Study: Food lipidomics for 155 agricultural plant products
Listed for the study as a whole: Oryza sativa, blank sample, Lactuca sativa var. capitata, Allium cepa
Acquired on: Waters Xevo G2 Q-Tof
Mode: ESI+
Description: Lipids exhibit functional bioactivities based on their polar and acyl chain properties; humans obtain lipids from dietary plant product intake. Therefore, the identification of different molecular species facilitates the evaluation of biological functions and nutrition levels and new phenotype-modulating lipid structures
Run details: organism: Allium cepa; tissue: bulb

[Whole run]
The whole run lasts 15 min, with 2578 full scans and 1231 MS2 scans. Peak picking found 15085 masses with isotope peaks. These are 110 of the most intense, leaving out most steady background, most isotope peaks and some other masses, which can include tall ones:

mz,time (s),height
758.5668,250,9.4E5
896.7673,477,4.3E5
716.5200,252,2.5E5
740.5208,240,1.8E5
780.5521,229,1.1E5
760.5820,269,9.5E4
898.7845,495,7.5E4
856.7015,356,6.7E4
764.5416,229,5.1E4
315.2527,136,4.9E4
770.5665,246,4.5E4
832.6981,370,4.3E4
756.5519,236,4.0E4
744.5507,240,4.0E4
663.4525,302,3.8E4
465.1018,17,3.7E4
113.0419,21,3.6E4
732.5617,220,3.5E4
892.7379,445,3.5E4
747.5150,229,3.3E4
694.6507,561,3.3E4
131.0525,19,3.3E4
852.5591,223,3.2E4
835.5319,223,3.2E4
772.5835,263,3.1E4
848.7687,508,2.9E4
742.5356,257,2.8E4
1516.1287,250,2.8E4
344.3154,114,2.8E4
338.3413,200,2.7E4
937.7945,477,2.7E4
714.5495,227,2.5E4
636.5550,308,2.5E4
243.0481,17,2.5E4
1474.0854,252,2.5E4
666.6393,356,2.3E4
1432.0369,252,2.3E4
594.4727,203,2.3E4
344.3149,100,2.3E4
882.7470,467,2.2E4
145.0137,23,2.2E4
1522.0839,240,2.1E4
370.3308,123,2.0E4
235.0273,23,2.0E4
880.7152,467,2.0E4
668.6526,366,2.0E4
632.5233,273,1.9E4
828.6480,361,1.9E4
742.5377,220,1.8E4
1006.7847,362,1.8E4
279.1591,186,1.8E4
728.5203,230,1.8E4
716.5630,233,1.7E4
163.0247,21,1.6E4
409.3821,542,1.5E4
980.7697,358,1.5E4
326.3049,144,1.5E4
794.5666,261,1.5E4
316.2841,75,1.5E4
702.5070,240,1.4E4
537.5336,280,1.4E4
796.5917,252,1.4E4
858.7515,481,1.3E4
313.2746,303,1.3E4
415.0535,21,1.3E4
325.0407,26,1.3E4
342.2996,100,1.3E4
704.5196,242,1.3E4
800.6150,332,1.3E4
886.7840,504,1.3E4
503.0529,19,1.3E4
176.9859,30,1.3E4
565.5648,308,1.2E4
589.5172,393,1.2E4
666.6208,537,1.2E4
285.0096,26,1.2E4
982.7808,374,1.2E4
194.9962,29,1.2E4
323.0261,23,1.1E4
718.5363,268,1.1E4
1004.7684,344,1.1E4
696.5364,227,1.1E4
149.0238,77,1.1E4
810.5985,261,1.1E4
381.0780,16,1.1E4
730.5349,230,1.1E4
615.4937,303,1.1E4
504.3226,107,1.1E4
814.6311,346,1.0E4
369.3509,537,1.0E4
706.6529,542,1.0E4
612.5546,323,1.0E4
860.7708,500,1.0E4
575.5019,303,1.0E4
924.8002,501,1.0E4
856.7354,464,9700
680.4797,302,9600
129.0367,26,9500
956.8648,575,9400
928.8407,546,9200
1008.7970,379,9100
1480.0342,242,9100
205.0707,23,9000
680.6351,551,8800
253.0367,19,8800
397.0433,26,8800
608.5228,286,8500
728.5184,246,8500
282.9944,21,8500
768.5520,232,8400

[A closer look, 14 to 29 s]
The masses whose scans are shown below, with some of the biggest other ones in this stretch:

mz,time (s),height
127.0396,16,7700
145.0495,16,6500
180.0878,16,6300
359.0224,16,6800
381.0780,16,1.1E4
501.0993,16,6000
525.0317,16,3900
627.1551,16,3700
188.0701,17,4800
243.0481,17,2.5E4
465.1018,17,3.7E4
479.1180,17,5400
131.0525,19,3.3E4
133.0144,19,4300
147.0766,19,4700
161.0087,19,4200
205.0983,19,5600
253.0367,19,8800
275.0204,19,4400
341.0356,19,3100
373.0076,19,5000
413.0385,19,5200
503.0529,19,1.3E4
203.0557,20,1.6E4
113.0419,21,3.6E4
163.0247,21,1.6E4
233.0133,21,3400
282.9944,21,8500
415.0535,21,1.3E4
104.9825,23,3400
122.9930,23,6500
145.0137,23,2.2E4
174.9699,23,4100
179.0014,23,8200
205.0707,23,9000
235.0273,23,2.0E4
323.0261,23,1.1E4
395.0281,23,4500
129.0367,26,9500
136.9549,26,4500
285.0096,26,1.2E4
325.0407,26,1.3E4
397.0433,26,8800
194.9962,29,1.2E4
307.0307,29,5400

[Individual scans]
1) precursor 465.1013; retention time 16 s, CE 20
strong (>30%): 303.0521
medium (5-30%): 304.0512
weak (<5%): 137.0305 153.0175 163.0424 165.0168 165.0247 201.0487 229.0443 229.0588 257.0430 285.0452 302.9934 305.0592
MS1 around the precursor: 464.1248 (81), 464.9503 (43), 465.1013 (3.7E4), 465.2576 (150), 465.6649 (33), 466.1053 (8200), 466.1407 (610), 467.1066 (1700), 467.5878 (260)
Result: The ion is C21H21O12+. (p = 1.00).
Fragment ions:
303.0521: C15H11O7+

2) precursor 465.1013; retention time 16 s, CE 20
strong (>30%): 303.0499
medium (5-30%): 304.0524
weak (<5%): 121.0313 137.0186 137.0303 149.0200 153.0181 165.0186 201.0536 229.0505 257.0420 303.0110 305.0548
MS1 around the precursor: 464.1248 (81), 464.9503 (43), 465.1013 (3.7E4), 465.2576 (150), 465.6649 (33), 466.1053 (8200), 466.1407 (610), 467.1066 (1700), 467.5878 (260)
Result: The ion is C21H21O12+. (p = 1.00). Likely class: Flavonoids.
Fragment ions:
303.0499: C15H11O7+

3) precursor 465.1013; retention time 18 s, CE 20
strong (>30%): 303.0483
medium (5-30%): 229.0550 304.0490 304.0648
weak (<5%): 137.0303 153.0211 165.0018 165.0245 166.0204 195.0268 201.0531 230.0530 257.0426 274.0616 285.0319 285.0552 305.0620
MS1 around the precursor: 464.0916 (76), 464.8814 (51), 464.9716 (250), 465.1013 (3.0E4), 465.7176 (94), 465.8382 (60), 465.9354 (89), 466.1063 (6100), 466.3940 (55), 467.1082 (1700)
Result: The ion is C21H21O12+. (p = 1.00).
Fragment ions:
165.0018: C4H5O7+
229.0550: C6H13O9+
303.0483: C15H11O7+

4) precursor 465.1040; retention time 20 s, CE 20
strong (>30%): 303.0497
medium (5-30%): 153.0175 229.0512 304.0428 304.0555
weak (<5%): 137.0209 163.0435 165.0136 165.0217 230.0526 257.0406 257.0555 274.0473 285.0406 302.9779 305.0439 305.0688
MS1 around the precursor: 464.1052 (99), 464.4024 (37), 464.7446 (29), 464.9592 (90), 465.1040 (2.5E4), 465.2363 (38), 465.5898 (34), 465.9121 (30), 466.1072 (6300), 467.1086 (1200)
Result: C21H20O12, seen as [M+H]+. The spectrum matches Hyperoside, O=c1c(OC2OC(CO)C(O)C(O)C2O)c(-c2ccc(O)c(O)c2)oc2cc(O)cc(O)c12 (MSI level 2). The isomer Spiraeoside (O=c1c(O)c(-c2ccc(OC3OC(CO)C(O)C(O)C3O)c(O)c2)oc2cc(O)cc(O)c12) fits about as well. Compound class: Phenylpropanoids and polyketides > Flavonoids.
Fragment ions:
153.0175: C7H5O4+
229.0512: C13H9O4+
285.0406: C15H9O6+
303.0497: C15H11O7+

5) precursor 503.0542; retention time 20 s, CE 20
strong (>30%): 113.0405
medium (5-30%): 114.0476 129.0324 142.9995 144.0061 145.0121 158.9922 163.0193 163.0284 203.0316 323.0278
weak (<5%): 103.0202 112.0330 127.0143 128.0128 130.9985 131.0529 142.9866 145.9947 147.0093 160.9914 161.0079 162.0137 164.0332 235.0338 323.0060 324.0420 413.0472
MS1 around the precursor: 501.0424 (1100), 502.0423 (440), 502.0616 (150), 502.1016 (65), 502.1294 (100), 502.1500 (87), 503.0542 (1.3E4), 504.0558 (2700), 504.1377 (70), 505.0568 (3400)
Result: Tentative composition C21H20KO12+. Another ion of the same compound would help confirm this. Much of the strong signal is not assigned to this ion.

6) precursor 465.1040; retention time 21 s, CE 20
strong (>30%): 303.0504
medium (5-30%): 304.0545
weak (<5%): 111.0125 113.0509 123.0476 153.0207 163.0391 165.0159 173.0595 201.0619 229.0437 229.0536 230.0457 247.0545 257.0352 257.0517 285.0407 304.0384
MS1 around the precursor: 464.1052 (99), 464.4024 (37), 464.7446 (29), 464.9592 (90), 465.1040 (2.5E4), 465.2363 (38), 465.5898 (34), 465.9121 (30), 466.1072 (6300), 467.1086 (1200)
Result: Level 2: Spiraeoside | C21H20O12 | [M+H]+ | O=c1c(O)c(-c2ccc(OC3OC(CO)C(O)C(O)C3O)c(O)c2)oc2cc(O)cc(O)c12 No standard was run, so an isomer is possible. Compound class: Phenylpropanoids and polyketides > Flavonoids.
Fragment ions:
201.0619: C5H13O8+
303.0504: C15H11O7+

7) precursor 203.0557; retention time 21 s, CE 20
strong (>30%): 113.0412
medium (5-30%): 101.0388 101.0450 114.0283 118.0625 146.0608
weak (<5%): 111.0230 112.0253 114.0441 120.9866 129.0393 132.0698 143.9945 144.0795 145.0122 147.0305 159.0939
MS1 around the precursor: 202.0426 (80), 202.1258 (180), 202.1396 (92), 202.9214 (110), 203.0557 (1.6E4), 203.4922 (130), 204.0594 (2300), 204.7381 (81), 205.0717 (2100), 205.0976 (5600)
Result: Tentative composition C9H15OS2+. Another ion of the same compound would help confirm this. (p = 0.78).
Fragment ions:
101.0388: C8H5+
113.0412: C6H9S+

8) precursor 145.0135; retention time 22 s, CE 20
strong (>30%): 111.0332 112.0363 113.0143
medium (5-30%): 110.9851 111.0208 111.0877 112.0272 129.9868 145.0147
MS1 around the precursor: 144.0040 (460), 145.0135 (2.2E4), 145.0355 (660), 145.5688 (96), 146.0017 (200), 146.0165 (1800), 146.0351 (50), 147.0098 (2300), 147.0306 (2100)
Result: The ion is C6H9S2+. A better scan would help confirm this. Much of the strong signal is not assigned to this ion.

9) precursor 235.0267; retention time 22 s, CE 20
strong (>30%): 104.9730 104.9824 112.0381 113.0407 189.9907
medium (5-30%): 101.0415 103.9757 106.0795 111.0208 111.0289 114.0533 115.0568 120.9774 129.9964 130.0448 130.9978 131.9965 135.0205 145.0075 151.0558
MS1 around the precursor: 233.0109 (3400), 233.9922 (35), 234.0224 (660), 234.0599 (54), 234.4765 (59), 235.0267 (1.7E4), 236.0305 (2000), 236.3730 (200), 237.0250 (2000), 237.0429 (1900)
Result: Tentative composition C9H15OS3+. A better scan would help confirm this. (p = 0.69).
Fragment ions:
101.0415: C5H9S+
104.9824: C3H5S2+
113.0407: C6H9S+
115.0568: C6H11S+
120.9774: C3H5OS2+
130.9978: C5H7S2+
Possible structures for C9H14OS3 [M+H]+ (probability):
0.10 Ajoene, C=CCSSC=CC[S+]([O-])CC=C
0.90 not listed

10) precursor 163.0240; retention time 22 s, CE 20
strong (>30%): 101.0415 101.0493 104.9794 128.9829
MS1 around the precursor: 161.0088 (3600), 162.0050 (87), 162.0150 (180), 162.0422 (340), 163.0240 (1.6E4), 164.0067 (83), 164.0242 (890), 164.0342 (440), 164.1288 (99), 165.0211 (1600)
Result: Tentative composition C6H11OS2+. Another ion of the same compound would help confirm this. (p = 0.89).
Fragment ions:
101.0415: C5H9S+
128.9829: C5H5S2+

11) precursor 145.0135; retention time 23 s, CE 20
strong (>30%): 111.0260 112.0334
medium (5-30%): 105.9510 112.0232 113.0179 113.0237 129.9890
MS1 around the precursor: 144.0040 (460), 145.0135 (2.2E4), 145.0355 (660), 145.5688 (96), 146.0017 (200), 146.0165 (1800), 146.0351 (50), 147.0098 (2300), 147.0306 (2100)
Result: Likely formula C6H8S2 ([M+H]+, ion C6H9S2+). (p = 0.86).
Fragment ions:
111.0260: C6H7S+
Possible structures for C6H8S2 [M+H]+ (probability):
0.11 cyclohexane-1,4-dithione, S=C1CCC(=S)CC1
0.11 2,4-dimethylthiophene-3-thiol, Cc1csc(C)c1S
0.78 not listed

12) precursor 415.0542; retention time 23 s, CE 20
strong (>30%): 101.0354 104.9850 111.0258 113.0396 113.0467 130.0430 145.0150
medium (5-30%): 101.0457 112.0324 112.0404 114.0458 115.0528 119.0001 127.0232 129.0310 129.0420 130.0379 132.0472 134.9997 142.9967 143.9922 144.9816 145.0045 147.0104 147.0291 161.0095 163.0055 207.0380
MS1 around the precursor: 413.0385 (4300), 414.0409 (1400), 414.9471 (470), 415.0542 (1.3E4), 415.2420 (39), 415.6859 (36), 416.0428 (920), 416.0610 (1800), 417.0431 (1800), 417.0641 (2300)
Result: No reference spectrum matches. No confident formula. By mass alone: 142.9967 C5H3O5+, 113.0396 C9H5+, 112.0404 C5H6NO2+.

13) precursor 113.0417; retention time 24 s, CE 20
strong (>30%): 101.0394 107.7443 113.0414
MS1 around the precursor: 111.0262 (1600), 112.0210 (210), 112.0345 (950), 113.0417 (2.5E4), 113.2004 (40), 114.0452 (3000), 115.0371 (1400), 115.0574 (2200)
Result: Comes out with scan 9, whose fragments include this mass, so it may be a piece formed before the scan. Without that clue: Tentative composition C6H9S+. May be an in-source fragment. Much of the strong signal is not assigned to this ion.

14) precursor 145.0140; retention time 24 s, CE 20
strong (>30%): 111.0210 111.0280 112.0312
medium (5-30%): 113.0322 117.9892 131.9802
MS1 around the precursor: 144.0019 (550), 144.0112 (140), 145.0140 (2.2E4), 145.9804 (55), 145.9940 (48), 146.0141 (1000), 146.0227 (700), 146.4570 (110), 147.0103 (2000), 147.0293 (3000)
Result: The ion is C6H9S2+. A better scan would help confirm this. Much of the strong signal is not assigned to this ion.

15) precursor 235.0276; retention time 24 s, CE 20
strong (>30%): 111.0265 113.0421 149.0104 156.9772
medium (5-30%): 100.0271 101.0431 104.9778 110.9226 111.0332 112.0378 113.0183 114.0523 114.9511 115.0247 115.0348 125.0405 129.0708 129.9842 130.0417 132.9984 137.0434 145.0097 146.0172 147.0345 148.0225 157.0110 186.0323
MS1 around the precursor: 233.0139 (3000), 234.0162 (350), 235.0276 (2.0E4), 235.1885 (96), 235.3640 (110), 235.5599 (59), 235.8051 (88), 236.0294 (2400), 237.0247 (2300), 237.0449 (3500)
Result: Tentative composition C9H15OS3+.

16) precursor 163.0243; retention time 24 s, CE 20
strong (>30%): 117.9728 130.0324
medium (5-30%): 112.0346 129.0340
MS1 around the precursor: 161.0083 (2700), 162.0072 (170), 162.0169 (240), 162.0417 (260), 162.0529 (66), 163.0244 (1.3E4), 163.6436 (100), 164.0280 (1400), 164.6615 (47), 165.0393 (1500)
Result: The ion is C6H11OS2+. Another ion of the same compound would help confirm this. Much of the strong signal is not assigned to this ion.

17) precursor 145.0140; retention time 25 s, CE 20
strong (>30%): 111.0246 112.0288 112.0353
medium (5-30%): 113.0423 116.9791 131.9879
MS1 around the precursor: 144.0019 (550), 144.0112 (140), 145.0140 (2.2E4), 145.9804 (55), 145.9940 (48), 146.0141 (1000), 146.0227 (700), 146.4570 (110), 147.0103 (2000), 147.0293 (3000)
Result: Tentative composition C6H9S2+. A better scan would help confirm this. Much of the strong signal is not assigned to this ion.

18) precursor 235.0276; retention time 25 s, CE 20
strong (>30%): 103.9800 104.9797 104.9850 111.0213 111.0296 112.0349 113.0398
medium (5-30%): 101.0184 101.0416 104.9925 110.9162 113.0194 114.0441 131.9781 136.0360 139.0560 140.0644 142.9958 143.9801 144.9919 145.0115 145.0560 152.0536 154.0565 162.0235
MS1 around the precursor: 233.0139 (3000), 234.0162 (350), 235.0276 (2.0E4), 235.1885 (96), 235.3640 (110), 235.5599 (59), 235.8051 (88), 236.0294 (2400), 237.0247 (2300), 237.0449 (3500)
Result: Tentative composition C9H15OS3+. A better scan would help confirm this. Much of the strong signal is not assigned to this ion.

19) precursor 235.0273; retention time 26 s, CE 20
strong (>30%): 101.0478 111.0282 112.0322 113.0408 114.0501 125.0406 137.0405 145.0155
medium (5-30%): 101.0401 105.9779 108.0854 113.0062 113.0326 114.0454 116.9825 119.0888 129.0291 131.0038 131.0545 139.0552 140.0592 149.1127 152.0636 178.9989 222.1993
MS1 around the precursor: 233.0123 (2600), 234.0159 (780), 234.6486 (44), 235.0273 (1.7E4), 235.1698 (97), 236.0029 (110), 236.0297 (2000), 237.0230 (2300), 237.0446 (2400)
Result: Tentative composition C9H15OS3+. A better scan would help confirm this.

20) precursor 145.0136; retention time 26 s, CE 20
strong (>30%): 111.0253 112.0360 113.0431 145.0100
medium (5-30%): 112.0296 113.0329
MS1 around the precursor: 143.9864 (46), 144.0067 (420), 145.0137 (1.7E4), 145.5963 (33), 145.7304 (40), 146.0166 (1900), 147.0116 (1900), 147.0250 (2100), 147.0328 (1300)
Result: Likely formula C6H8S2 ([M+H]+, ion C6H9S2+). A better scan would help confirm this. (p = 0.84).
Fragment ions:
111.0253: C6H7S+
113.0431: C6H9S+
Possible structures for C6H8S2 [M+H]+ (probability):
0.09 cyclohexane-1,4-dithione, S=C1CCC(=S)CC1
0.09 2,4-dimethylthiophene-3-thiol, Cc1csc(C)c1S
0.82 not listed

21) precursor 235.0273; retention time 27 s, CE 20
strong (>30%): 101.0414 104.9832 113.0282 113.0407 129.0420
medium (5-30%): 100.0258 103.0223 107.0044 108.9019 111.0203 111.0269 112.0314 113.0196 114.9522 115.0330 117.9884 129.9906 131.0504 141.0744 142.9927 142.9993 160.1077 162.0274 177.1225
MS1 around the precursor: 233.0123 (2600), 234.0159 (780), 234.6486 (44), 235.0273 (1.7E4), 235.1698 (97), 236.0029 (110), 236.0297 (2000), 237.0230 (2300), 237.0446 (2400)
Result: Tentative composition C9H15OS3+.

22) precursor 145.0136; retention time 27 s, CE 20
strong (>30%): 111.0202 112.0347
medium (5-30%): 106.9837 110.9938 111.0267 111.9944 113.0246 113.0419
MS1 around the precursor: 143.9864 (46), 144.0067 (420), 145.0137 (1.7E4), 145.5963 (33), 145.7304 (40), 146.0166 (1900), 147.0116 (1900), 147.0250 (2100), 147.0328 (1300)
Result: Likely formula C6H8S2 ([M+H]+, ion C6H9S2+). (p = 0.86).
Fragment ions:
111.0267: C6H7S+
113.0419: C6H9S+
Possible structures for C6H8S2 [M+H]+ (probability):
0.11 cyclohexane-1,4-dithione, S=C1CCC(=S)CC1
0.11 2,4-dimethylthiophene-3-thiol, Cc1csc(C)c1S
0.78 not listed

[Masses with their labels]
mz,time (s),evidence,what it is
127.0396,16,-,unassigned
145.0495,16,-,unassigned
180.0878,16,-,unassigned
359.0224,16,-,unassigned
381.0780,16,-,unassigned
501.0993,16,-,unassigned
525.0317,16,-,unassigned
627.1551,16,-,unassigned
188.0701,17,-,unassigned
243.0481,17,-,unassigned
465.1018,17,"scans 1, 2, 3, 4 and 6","putatively Hyperoside or an isomer, C21H20O12 [M+H]+"
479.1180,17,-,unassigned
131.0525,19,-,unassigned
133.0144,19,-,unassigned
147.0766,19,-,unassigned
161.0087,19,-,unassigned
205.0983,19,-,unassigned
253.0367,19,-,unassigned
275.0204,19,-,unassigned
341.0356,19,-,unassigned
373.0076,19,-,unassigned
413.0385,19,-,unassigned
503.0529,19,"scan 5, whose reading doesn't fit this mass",unassigned
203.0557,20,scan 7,tentatively C9H15OS2+
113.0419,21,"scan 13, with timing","C6H9S+, probably an in-source fragment of the molecule that gives 235.0273 (tentatively C9H15OS3+)"
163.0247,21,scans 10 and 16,tentatively C6H11OS2+
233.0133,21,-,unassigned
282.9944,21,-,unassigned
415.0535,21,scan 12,unassigned
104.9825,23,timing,probably an in-source fragment of the molecule that gives 235.0273 (tentatively C9H15OS3+)
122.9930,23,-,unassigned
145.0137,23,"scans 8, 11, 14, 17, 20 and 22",probably C6H8S2 [M+H]+
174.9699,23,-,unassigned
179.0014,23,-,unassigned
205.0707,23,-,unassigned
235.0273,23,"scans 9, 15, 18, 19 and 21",tentatively C9H15OS3+
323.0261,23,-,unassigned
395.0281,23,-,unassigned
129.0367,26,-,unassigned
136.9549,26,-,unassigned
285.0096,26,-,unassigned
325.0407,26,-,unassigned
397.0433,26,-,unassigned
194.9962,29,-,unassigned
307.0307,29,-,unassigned